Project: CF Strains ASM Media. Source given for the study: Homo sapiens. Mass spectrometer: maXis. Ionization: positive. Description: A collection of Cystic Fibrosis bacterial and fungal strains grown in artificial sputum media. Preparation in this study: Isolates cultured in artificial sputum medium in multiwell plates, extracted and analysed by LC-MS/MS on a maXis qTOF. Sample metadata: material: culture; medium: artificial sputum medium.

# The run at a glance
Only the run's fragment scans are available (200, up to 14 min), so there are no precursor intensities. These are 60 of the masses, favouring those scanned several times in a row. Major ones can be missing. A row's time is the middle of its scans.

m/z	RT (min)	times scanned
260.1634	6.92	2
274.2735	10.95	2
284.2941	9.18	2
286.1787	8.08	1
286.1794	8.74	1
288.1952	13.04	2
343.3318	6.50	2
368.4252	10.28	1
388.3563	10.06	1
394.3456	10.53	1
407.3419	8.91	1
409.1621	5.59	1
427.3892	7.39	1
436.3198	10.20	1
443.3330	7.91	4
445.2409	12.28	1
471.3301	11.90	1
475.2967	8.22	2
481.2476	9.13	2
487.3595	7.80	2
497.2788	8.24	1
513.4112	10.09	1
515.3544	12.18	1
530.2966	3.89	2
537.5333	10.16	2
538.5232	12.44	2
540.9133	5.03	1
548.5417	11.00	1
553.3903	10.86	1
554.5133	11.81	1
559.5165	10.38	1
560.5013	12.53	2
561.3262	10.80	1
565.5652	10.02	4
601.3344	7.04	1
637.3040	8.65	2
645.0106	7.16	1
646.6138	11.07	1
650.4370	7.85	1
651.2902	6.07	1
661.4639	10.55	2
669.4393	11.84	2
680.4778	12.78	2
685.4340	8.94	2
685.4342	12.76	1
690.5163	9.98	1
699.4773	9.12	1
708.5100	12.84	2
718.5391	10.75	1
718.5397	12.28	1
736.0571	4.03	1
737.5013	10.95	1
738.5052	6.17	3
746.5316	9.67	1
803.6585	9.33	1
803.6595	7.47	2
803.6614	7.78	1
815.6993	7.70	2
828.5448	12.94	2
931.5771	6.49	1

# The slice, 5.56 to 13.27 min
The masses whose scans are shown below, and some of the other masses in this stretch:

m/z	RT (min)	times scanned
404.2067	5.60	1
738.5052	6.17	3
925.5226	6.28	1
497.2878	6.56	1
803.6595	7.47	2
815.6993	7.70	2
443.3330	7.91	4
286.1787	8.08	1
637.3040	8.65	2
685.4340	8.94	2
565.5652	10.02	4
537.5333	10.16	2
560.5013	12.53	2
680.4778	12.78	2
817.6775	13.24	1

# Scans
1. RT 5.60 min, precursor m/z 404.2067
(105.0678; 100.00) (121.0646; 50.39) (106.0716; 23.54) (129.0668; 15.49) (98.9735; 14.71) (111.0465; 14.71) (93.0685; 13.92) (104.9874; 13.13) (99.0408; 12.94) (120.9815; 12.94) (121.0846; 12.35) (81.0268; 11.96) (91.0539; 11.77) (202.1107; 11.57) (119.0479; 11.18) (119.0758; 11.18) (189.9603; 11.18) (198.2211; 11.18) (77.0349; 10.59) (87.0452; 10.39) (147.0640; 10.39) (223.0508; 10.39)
Best ion formula, uncertain: C22H30NO6+. Another ion of the same compound would help confirm this. Some main peaks are unassigned, so the spectrum may be mixed.

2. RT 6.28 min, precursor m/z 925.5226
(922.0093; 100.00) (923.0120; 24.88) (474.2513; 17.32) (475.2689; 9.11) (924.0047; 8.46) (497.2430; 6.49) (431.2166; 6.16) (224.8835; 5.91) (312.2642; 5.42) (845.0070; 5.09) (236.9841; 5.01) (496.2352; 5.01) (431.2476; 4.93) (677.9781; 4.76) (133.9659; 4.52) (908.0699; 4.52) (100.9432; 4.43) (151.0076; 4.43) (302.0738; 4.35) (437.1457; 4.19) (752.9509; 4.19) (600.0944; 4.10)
Best ion formula, uncertain: C42H84N2NaO14P2+. Another ion of the same compound would help confirm this. Some main peaks are unassigned, so the spectrum may be mixed.

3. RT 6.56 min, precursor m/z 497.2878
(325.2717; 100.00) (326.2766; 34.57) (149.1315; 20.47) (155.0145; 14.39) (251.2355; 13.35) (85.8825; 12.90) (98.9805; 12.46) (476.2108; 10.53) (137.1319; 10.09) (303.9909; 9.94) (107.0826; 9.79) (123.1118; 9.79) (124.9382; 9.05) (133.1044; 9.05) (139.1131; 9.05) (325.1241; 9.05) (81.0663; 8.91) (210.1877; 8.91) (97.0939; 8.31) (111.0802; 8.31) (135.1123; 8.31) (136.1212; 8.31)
Likely the lipid LPG 17:1 (C23H45O9P, [M+H]+). Estimated probability 0.74.
Peak assignments: 325.2717: C20H37O3+; 251.2355: C17H31O+; 149.1315: C11H17+; 139.1131: C9H15O+; 137.1319: C10H17+; 111.0802: C7H11O+

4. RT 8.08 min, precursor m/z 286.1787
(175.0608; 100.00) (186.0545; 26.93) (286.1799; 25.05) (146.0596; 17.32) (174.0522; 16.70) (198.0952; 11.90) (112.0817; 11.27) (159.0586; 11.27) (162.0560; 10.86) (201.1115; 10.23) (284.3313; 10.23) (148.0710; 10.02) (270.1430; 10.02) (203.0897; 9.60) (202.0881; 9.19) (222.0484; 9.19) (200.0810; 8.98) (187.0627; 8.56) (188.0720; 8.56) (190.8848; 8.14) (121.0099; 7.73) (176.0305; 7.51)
Composition C18H24NO2+; not identified further. This scan alone may not settle the call. Some main peaks are unassigned, so the spectrum may be mixed.

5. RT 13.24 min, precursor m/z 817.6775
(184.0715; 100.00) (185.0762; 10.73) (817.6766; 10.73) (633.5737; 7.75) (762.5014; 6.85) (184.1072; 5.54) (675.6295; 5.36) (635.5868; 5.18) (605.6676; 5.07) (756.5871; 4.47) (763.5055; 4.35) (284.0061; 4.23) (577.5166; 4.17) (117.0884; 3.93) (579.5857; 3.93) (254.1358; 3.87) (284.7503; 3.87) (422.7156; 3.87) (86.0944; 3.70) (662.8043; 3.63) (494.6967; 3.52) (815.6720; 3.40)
Best ion formula, uncertain: C46H94N2O7P+. Estimated probability 0.74.
Peak assignments: 605.6676: C41H85N2+

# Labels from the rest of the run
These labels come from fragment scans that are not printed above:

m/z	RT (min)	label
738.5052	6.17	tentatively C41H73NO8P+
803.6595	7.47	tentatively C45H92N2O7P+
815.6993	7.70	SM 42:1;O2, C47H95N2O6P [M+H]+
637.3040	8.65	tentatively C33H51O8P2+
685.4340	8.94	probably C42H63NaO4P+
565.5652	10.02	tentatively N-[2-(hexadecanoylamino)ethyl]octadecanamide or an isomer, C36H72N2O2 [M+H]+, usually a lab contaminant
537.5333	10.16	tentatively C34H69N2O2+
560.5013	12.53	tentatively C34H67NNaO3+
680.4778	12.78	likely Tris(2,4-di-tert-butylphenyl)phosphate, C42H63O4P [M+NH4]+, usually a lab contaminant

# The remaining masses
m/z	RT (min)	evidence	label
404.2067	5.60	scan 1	tentatively C22H30NO6+ (the spectrum may be mixed)
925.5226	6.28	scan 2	tentatively C42H84N2NaO14P2+ (the spectrum may be mixed)
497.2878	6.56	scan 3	likely LPG 17:1, C23H45O9P [M+H]+
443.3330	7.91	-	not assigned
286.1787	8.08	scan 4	probably C18H24NO2+ (the spectrum may be mixed)
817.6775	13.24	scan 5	tentatively C46H94N2O7P+